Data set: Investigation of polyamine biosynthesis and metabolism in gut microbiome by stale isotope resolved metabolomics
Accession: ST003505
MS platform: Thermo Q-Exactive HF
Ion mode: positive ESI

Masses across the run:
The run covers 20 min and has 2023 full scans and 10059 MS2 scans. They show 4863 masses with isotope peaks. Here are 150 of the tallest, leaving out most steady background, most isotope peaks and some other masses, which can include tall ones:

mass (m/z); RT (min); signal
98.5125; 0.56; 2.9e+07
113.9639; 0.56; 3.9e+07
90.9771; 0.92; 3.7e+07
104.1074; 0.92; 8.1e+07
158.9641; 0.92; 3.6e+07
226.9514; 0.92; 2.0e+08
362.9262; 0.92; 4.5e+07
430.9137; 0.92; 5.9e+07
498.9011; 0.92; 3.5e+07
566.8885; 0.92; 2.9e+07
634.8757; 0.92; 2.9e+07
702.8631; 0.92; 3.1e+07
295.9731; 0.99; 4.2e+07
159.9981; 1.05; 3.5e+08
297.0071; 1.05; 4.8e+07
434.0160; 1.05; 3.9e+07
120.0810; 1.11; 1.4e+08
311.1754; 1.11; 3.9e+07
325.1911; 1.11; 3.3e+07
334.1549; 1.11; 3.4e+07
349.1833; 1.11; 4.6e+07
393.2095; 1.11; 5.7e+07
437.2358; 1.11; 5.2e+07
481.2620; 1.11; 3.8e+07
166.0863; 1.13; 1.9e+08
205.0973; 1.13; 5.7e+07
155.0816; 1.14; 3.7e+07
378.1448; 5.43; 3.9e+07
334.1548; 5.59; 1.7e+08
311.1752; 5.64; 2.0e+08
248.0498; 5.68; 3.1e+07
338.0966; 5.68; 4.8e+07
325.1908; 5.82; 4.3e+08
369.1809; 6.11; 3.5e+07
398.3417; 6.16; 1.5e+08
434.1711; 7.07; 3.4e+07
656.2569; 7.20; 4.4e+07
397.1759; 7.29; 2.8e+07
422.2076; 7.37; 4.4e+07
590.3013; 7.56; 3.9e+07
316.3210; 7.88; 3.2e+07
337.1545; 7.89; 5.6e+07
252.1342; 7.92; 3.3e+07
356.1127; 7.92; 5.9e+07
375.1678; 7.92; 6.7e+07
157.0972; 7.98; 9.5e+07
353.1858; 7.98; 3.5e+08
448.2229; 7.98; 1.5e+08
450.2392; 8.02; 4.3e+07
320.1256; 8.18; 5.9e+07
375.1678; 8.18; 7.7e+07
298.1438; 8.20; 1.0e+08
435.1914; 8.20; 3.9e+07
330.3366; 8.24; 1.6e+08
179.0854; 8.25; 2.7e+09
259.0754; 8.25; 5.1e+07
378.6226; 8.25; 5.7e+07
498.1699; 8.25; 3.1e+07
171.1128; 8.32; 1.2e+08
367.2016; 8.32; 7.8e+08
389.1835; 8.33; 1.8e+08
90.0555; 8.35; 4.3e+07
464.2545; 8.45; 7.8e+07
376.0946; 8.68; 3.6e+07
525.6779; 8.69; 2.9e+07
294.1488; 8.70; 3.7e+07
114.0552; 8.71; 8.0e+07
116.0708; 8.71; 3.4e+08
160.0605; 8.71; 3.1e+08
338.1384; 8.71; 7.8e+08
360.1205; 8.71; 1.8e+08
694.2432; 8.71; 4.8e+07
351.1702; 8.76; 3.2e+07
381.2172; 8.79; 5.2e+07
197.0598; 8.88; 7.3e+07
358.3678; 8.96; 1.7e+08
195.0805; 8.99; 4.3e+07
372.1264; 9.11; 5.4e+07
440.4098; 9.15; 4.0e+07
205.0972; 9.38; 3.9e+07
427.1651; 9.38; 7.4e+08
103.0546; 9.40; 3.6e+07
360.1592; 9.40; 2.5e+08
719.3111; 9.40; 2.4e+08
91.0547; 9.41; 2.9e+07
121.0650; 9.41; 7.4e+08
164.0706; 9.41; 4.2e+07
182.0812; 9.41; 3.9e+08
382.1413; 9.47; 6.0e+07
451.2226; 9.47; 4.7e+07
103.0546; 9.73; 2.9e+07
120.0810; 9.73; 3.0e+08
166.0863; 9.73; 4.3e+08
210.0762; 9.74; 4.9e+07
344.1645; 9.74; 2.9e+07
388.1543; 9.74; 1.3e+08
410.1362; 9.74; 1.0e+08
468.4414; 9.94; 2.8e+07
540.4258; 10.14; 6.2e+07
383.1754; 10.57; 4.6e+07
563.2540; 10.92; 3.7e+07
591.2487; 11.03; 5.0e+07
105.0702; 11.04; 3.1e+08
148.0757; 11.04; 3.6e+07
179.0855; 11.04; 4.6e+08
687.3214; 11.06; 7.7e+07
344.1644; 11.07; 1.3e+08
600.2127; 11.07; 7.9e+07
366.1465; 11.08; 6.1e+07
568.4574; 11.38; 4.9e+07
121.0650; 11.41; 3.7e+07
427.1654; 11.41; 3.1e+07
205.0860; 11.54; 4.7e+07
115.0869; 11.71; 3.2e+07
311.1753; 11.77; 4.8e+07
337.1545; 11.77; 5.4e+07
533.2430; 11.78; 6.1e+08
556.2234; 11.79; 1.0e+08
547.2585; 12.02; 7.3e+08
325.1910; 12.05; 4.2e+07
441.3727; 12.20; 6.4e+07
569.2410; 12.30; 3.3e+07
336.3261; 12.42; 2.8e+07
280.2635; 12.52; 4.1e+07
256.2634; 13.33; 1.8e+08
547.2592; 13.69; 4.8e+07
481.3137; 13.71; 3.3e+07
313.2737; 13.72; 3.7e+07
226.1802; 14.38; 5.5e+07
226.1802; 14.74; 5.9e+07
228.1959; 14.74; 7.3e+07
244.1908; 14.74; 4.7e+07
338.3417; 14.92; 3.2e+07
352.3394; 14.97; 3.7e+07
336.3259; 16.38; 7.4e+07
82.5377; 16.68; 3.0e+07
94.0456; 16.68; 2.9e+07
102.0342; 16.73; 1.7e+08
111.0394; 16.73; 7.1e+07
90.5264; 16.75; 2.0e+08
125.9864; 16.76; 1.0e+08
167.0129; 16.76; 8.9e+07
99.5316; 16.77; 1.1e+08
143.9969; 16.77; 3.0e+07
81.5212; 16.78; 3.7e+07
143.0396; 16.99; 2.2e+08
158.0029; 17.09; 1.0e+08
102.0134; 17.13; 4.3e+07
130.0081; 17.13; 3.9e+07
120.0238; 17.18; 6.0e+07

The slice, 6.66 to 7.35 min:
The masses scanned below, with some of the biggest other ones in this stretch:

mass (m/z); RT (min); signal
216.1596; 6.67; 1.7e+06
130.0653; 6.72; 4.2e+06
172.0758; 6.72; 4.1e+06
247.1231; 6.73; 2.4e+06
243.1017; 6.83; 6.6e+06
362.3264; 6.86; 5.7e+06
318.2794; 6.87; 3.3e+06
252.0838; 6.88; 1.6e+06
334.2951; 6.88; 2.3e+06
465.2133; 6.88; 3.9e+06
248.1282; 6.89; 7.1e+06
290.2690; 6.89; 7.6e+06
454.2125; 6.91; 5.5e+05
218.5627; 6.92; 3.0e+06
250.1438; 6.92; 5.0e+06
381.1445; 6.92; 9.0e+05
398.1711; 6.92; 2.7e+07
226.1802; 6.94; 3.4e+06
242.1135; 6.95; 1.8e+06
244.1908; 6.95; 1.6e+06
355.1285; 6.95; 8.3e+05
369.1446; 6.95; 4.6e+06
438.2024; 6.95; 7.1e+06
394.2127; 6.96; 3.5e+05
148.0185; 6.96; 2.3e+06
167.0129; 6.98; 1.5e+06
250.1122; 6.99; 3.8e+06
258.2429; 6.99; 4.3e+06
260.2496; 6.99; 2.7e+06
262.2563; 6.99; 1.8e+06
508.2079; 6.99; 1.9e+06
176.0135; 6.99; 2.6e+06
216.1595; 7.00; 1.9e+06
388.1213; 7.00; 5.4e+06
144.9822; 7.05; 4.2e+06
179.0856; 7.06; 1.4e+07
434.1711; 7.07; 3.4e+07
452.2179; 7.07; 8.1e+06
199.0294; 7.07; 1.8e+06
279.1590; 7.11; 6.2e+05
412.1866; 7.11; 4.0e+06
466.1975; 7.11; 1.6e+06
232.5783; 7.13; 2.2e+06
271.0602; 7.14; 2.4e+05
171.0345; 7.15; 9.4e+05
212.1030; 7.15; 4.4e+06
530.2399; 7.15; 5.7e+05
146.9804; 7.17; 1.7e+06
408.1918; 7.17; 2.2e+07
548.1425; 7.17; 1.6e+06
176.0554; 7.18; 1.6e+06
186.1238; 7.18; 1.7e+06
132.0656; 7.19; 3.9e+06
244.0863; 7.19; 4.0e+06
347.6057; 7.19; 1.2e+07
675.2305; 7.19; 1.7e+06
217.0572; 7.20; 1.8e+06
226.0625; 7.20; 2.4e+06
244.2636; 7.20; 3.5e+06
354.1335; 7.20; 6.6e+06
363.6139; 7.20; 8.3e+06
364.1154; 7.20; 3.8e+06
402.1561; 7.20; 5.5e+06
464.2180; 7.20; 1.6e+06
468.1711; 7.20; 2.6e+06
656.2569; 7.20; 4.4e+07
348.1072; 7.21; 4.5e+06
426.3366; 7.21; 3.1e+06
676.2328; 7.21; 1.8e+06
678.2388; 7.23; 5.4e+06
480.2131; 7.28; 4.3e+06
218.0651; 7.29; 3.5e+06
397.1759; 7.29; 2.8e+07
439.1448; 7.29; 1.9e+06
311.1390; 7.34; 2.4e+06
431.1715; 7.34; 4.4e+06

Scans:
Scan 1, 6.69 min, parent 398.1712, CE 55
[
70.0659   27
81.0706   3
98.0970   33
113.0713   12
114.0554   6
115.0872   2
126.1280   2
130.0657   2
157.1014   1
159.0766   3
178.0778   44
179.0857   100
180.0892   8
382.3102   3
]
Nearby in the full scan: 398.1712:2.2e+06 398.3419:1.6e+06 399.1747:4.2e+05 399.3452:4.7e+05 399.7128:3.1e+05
[M+H]+ of C21H23N3O5; best candidate, uncertain: Fmoc-Cit-OH, NC(=O)NCCCC(NC(=O)OCC1c2ccccc2-c2ccccc21)C(=O)O. Estimated probability 0.67.
Ranked candidates for C21H23N3O5 [M+H]+:
- Fmoc-Cit-OH, NC(=O)NCCCC(NC(=O)OCC1c2ccccc2-c2ccccc21)C(=O)O 0.67
- NC(CCCNC(=O)NC(=O)OCC1c2ccccc2-c2ccccc21)C(=O)O 0.09
- something else 0.24
Annotated peaks:
- 70.0659 C4H8N+
- 98.0970 C6H12N+
- 113.0713 C5H9N2O+
- 114.0554 C5H8NO2+
- 178.0778 C14H10+•
- 179.0857 C14H11+

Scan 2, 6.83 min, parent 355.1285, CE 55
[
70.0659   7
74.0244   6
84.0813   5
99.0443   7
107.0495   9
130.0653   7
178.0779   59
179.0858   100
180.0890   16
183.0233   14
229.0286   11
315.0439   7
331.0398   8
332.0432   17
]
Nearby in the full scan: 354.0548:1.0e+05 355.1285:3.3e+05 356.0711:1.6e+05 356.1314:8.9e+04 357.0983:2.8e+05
Low-mass fragments fit 130.0653 C9H8N+, 107.0495 C7H7O+, 99.0443 C5H7O2+, 84.0813 C5H10N+, 74.0244 C2H4NO2+. Formula candidates: C19H19N2O5+ 0.29.

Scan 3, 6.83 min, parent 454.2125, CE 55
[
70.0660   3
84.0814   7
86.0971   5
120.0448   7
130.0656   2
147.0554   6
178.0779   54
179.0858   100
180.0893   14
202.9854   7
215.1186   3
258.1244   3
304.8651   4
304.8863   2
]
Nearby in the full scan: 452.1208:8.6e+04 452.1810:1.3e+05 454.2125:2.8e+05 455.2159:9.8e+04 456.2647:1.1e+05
Formula candidates: C28H28N3O3+ 0.55. The first would be C28H27N3O3 as [M+H]+. Under C28H28N3O3+: peaks explained: 179.0858 C14H11+, 147.0554 C8H7N2O+, 120.0448 C7H6NO+, 86.0971 C5H12N+, 84.0814 C5H10N+.

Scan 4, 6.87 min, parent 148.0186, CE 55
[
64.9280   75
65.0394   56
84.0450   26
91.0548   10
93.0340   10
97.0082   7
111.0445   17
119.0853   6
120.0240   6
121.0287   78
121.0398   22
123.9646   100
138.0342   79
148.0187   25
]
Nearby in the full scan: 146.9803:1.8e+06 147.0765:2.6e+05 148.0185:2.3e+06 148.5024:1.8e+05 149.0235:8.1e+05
No annotation.

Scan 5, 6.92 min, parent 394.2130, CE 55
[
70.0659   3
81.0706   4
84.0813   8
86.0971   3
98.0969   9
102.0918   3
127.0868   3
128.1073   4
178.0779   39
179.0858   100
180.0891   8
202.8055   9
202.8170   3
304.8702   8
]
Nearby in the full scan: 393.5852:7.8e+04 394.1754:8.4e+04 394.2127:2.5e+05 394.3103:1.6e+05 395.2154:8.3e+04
Formula candidates: C23H28N3O3+ 0.78. The first would be C23H27N3O3 as [M+H]+. Under C23H28N3O3+: fragments: 179.0858 C14H11+, 98.0969 C6H12N+, 84.0813 C5H10N+. The spectrum may be mixed.

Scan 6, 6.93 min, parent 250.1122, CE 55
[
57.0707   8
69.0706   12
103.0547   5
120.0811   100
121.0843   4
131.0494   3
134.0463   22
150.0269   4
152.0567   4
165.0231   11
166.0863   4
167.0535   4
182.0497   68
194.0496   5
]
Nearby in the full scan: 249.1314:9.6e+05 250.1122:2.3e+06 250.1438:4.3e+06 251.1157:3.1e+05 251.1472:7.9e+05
Ion C11H16N5S+, likely [M+H]+ of C11H15N5S; structure open. Estimated probability 0.80. Likely class: Imidazopyrimidines. The spectrum may be mixed.
Ranked candidates for C11H15N5S [M+H]+:
- N-(3-methylbut-2-enyl)-2-methylsulfanyl-7H-purin-6-amine, CSc1nc(NCC=C(C)C)c2[nH]cnc2n1 0.48
- something else 0.52
Annotated peaks:
- 57.0707 C4H9+
- 69.0706 C5H9+
- 103.0547 C8H7+
- 120.0811 C8H10N+
- 134.0463 C5H4N5+
- 165.0231 C6H5N4S+ (loss of C5H11N)
- 182.0497 C6H8N5S+ (loss of C5H8)
- 194.0496 C7H8N5S+ (loss of C4H8)

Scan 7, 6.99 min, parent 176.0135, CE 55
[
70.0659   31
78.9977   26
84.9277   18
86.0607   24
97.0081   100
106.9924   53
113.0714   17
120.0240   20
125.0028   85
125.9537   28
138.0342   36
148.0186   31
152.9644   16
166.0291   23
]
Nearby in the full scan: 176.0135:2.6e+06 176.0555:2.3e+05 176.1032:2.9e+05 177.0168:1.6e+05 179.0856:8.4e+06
Mass differences fit CO to 148.0186.

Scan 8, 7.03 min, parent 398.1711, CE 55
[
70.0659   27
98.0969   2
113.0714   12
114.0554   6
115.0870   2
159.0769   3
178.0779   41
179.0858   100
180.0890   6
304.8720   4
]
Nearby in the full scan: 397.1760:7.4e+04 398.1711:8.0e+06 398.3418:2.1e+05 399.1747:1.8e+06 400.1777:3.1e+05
[M+H]+ of C21H23N3O5; best candidate, uncertain: Fmoc-Cit-OH, NC(=O)NCCCC(NC(=O)OCC1c2ccccc2-c2ccccc21)C(=O)O. Estimated probability 0.68. Likely class: Fluorenes.
Ranked candidates for C21H23N3O5 [M+H]+:
- Fmoc-Cit-OH, NC(=O)NCCCC(NC(=O)OCC1c2ccccc2-c2ccccc21)C(=O)O 0.68
- NC(CCCNC(=O)NC(=O)OCC1c2ccccc2-c2ccccc21)C(=O)O 0.09
- something else 0.23
Annotated peaks:
- 70.0659 C4H8N+
- 113.0714 C5H9N2O+
- 114.0554 C5H8NO2+
- 178.0779 C14H10+•
- 179.0858 C14H11+

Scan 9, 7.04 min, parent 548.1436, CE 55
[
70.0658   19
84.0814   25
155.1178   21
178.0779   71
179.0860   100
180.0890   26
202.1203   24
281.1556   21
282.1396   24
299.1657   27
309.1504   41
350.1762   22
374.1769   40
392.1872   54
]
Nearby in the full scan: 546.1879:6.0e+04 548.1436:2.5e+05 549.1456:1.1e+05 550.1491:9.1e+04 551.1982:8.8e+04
Low-mass fragments fit 84.0814 C5H10N+, 70.0658 C4H8N+.

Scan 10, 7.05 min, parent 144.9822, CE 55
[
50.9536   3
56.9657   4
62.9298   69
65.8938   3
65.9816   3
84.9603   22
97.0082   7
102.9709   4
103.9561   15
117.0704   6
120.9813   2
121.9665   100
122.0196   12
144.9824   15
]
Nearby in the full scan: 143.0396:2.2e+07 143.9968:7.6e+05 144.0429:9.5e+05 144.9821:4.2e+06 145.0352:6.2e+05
Reads as inorganic or metal-containing ion. Estimated probability 0.80.

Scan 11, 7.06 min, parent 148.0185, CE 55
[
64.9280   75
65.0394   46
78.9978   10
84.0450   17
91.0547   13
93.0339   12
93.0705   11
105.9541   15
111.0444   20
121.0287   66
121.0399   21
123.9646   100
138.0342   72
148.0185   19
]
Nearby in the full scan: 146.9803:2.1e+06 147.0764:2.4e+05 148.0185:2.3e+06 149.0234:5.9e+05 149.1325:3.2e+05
Low-mass fragments fit 84.0450 C4H6NO+.

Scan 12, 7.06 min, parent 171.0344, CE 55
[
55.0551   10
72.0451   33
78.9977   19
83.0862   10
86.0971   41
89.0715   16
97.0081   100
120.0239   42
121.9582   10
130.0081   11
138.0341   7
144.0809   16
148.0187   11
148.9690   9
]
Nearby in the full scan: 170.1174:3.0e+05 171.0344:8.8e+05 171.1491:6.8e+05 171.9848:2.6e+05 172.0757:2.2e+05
Not annotated.

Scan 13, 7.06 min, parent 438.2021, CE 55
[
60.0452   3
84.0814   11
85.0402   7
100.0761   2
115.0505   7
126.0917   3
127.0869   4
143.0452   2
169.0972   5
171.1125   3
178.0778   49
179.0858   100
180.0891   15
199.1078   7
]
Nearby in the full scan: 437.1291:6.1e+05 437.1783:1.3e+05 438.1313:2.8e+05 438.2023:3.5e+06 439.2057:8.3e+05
Ion C24H28N3O5+, likely [M+H]+ of C24H27N3O5; structure open. Estimated probability 0.83.
Annotated peaks:
- 84.0814 C5H10N+
- 85.0402 C3H5N2O+
- 115.0505 C4H7N2O2+
- 169.0972 C8H13N2O2+
- 178.0778 C14H10+•
- 179.0858 C14H11+
- 199.1078 C9H15N2O3+

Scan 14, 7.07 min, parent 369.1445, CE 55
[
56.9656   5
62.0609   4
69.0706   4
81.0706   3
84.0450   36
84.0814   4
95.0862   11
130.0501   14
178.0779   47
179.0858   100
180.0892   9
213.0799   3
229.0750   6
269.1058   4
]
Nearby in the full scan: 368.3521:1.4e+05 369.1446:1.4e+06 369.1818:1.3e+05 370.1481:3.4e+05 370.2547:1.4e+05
Ion C20H21N2O5+, likely [M+H]+ of C20H20N2O5; structure open. Estimated probability 0.86.
Ranked candidates:
- Fmoc-glutamine, NC(=O)CCC(NC(=O)OCC1c2ccccc2-c2ccccc21)C(=O)O as [M+H]+ 0.50
- O=C(O)C1CCC(=O)N1C(=O)OCC1c2ccccc2-c2ccccc21 as [M+NH4]+ 0.04
- O=C1CC(C(=O)O)N(C(=O)OCC2c3ccccc3-c3ccccc32)C1 as [M+NH4]+ 0.03
- something else 0.43
Annotated peaks:
- 69.0706 C5H9+
- 84.0450 C4H6NO+
- 84.0814 C5H10N+
- 95.0862 C7H11+
- 130.0501 C5H8NO3+
- 178.0779 C14H10+•
- 179.0858 C14H11+

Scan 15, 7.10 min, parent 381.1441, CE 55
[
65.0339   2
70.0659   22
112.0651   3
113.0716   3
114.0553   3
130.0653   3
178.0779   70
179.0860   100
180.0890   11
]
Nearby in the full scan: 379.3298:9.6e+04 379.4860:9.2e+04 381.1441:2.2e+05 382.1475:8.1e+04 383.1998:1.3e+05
Ion formula probably C21H21N2O5+. Estimated probability 0.88.
Ranked candidates for C21H22N2O6 [M+H-H2O]+:
- O=C(O)NCCCC(NC(=O)OCC1c2ccccc2-c2ccccc21)C(=O)O (in silico) 0.17
- something else 0.83
Annotated peaks:
- 70.0659 C4H8N+
- 178.0779 C14H10+•
- 179.0860 C14H11+

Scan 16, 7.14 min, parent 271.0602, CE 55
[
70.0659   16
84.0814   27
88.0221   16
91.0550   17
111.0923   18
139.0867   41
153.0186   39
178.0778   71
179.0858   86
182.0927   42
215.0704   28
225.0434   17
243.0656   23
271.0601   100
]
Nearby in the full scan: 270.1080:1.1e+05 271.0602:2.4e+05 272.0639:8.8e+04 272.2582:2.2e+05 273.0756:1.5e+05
Mass differences fit CO to 243.0656. Low-mass fragments fit 153.0186 C7H5O4+, 139.0867 C7H11N2O+, 111.0923 C6H11N2+, 91.0550 C7H7+, 84.0814 C5H10N+.

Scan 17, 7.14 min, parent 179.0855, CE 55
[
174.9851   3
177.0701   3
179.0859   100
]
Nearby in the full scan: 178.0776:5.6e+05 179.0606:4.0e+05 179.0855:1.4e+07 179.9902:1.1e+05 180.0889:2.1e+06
Ion formula C14H11+; adduct and structure open. May be an in-source fragment.

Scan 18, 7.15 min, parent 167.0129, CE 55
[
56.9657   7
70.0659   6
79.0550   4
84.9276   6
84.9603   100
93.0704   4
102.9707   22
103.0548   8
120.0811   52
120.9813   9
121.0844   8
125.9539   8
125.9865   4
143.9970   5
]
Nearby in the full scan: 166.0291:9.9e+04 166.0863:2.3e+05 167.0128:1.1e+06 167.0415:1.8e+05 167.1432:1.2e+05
No confident match or formula.

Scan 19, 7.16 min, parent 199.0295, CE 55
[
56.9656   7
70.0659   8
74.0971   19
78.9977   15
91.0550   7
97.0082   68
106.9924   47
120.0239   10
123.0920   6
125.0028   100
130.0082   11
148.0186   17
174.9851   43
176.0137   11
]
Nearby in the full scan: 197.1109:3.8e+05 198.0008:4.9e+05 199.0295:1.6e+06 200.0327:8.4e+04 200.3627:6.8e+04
Low-mass fragments fit 91.0550 C7H7+.

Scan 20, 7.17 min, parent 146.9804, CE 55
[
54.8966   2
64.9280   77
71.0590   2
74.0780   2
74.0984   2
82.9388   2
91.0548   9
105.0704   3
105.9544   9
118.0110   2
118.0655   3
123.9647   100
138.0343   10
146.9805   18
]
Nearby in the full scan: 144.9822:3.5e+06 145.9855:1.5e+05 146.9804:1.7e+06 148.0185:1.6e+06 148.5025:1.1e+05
Reads as inorganic or metal-containing ion. Estimated probability 0.80.

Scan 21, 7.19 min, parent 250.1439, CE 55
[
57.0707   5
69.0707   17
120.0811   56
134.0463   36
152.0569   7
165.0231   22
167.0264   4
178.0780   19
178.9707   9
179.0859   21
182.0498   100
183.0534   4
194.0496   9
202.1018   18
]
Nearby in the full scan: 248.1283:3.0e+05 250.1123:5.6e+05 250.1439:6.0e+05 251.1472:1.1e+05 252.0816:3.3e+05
Ion formula C14H20NO3+; adduct and structure open. Much of the strong signal is not assigned to this ion.

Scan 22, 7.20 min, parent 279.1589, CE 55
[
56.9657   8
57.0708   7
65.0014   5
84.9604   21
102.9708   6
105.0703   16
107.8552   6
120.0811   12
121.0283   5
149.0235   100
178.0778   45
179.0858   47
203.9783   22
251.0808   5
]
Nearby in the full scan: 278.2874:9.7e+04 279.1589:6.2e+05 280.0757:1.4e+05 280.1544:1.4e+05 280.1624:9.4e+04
Formula candidates: C16H23O4+ 0.74. The first would be C16H22O4 as [M+H]+. Under C16H23O4+: peaks explained: 179.0858 C14H11+, 149.0235 C8H5O3+, 121.0283 C7H5O2+, 105.0703 C8H9+, 57.0708 C4H9+.

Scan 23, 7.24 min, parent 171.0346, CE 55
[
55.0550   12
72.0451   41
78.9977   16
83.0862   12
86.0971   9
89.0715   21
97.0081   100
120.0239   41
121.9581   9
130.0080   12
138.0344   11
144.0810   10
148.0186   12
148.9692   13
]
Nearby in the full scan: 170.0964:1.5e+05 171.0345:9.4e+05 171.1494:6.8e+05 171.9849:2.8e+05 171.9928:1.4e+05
No annotation.

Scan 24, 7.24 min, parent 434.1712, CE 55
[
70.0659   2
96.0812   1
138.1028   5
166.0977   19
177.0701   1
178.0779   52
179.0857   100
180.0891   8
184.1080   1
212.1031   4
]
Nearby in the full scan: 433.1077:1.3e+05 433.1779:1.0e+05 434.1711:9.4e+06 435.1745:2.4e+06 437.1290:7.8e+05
Ion formula probably C24H24N3O5+. Estimated probability 0.57.
Annotated peaks:
- 138.1028 C7H12N3+
- 166.0977 C8H12N3O+
- 178.0779 C14H10+•
- 179.0857 C14H11+

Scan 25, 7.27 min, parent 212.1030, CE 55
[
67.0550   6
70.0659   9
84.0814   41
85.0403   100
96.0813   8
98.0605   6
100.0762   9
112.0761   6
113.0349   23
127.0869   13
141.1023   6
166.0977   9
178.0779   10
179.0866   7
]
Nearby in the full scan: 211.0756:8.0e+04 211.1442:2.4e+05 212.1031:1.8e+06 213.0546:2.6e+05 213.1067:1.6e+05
Ion formula C9H14N3O3+; adduct and structure open. Estimated probability 0.98.
Annotated peaks:
- 67.0550 C5H7+
- 70.0659 C4H8N+
- 84.0814 C5H10N+
- 85.0403 C3H5N2O+
- 96.0813 C6H10N+
- 98.0605 C5H8NO+
- 100.0762 C5H10NO+
- 112.0761 C6H10NO+
- 113.0349 C4H5N2O2+ (loss of C5H9NO)
- 127.0869 C6H11N2O+ (loss of C3H3NO2)
- 141.1023 C7H13N2O+ (loss of C2HNO2)
- 166.0977 C8H12N3O+ (loss of CH2O2)

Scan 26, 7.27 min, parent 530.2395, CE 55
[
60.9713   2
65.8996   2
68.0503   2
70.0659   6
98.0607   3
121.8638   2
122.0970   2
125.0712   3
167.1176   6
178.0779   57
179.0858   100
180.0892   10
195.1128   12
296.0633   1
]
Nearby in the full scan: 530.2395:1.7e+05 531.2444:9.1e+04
Low-mass fragments fit 70.0659 C4H8N+.

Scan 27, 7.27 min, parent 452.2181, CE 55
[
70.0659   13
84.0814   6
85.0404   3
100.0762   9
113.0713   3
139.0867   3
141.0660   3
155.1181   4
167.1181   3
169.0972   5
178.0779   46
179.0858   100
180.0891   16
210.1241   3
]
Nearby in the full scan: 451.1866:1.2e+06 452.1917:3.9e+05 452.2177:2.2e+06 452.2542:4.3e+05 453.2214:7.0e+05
Ion formula C25H30N3O5+; adduct and structure open. Another ion of the same compound would help confirm this. Estimated probability 0.92.
Annotated peaks:
- 70.0659 C4H8N+
- 84.0814 C5H10N+
- 100.0762 C5H10NO+
- 155.1181 C8H15N2O+
- 169.0972 C8H13N2O2+
- 178.0779 C14H10+•
- 179.0858 C14H11+

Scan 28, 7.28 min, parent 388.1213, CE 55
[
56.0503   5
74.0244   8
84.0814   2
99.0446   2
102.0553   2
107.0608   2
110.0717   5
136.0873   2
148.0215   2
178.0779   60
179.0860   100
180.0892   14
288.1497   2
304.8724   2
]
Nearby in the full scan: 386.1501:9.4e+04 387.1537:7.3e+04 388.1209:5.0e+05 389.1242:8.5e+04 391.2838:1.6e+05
Ion formula C20H22NO5S+; adduct and structure open. Estimated probability 0.98.
Annotated peaks:
- 56.0503 C3H6N+
- 74.0244 C2H4NO2+
- 178.0779 C14H10+•
- 179.0860 C14H11+

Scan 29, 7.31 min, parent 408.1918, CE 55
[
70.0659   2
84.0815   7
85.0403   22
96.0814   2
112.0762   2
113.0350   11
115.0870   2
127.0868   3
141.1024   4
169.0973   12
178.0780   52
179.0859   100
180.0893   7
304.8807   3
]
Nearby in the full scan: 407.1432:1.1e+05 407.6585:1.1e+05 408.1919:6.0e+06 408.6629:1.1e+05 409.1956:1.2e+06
Ion C23H26N3O4+, likely [M+H]+ of C23H25N3O4; structure open. Estimated probability 0.73.
Ranked candidates for C23H25N3O4 [M+H]+:
- O=C1CNC(=O)C(CCCCNC(=O)OCC2c3ccccc3-c3ccccc32)N1 0.42
- something else 0.58
Annotated peaks:
- 84.0815 C5H10N+
- 85.0403 C3H5N2O+
- 113.0350 C4H5N2O2+
- 141.1024 C7H13N2O+
- 169.0973 C8H13N2O2+
- 178.0780 C14H10+•
- 179.0859 C14H11+

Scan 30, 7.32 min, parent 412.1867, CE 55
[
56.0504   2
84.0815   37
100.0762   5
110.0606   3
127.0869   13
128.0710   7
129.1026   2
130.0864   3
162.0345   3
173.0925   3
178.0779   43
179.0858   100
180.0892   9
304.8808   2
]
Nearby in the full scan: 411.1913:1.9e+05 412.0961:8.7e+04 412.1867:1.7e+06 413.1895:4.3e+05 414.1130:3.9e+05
[M+H]+ of C22H25N3O5; best candidate, uncertain: NC(=O)NCCCCC(NC(=O)OCC1c2ccccc2-c2ccccc21)C(=O)O. Estimated probability 0.64. Likely class: Fluorenes.
Ranked candidates for C22H25N3O5 [M+H]+:
- NC(=O)NCCCCC(NC(=O)OCC1c2ccccc2-c2ccccc21)C(=O)O 0.64
- something else 0.36
Annotated peaks:
- 84.0815 C5H10N+
- 100.0762 C5H10NO+
- 127.0869 C6H11N2O+
- 128.0710 C6H10NO2+
- 178.0779 C14H10+•
- 179.0858 C14H11+

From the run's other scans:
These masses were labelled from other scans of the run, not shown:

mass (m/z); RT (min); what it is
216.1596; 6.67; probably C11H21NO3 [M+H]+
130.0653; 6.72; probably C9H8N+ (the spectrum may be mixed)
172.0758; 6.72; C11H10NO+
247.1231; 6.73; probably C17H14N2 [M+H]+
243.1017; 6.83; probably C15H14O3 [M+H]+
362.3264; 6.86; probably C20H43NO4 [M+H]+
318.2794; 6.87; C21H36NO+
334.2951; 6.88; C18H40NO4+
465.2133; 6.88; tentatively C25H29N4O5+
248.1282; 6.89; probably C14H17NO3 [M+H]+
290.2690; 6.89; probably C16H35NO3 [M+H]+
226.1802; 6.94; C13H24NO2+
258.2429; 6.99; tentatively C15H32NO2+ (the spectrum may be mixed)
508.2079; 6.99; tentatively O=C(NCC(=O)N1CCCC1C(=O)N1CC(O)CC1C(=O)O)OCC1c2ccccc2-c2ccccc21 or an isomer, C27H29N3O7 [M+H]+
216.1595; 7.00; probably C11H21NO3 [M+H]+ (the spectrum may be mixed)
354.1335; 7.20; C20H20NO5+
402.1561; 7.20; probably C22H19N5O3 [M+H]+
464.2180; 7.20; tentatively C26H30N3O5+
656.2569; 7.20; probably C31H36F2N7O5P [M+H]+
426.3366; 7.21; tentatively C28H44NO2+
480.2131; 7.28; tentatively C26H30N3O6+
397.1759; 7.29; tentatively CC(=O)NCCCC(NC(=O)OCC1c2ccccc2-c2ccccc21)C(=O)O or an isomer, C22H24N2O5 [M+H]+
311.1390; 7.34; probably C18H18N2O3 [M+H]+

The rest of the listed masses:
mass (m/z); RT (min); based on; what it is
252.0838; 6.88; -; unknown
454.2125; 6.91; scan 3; unknown
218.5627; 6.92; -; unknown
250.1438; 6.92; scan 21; probably C14H20NO3+ (the spectrum may be mixed)
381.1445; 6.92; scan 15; tentatively C21H21N2O5+
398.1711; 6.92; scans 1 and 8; tentatively Fmoc-Cit-OH, C21H23N3O5 [M+H]+
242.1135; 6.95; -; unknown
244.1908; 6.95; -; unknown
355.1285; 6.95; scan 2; unknown
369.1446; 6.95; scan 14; probably C20H20N2O5 [M+H]+
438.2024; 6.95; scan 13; probably C24H27N3O5 [M+H]+
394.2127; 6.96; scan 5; unknown
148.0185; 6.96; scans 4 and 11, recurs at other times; unknown (perhaps background, or a peak's tail)
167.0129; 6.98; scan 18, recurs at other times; unknown (perhaps background, or a peak's tail)
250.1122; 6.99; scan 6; probably C11H15N5S [M+H]+ (the spectrum may be mixed)
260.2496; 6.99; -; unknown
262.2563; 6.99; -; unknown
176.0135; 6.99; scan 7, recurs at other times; unknown (perhaps background, or a peak's tail)
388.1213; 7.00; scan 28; C20H22NO5S+
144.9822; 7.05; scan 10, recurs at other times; probably an inorganic or metal-containing ion (perhaps background, or a peak's tail)
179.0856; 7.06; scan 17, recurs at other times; probably C14H11+ (perhaps background, or a peak's tail)
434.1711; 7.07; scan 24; tentatively C24H24N3O5+
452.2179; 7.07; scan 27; probably C25H30N3O5+
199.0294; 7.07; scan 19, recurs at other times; unknown (perhaps background, or a peak's tail)
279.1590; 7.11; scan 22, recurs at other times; unknown (perhaps background, or a peak's tail)
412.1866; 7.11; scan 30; tentatively NC(=O)NCCCCC(NC(=O)OCC1c2ccccc2-c2ccccc21)C(=O)O, C22H25N3O5 [M+H]+
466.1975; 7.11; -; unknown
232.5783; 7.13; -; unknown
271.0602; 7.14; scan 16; unknown
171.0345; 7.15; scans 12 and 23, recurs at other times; unknown (perhaps background, or a peak's tail)
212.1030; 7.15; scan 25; C9H14N3O3+
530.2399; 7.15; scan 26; unknown
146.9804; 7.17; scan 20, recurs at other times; probably an inorganic or metal-containing ion (perhaps background, or a peak's tail)
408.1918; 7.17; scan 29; probably C23H25N3O4 [M+H]+
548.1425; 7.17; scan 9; unknown
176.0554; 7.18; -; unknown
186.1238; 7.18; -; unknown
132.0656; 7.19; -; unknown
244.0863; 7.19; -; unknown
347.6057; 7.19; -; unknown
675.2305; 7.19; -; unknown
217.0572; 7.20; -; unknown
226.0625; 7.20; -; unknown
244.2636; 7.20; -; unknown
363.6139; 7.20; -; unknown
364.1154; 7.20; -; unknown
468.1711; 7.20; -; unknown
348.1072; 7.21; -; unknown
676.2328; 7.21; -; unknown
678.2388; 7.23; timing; probably [M+Na]+ of the molecule that gives 656.2569 (C31H36F2N7O5P)
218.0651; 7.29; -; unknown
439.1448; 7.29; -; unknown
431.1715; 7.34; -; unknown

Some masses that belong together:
- At 7.20 min, 2 masses probably come from one molecule, C31H36F2N7O5P: 656.2569 [M+H]+ and 678.2388 [M+Na]+.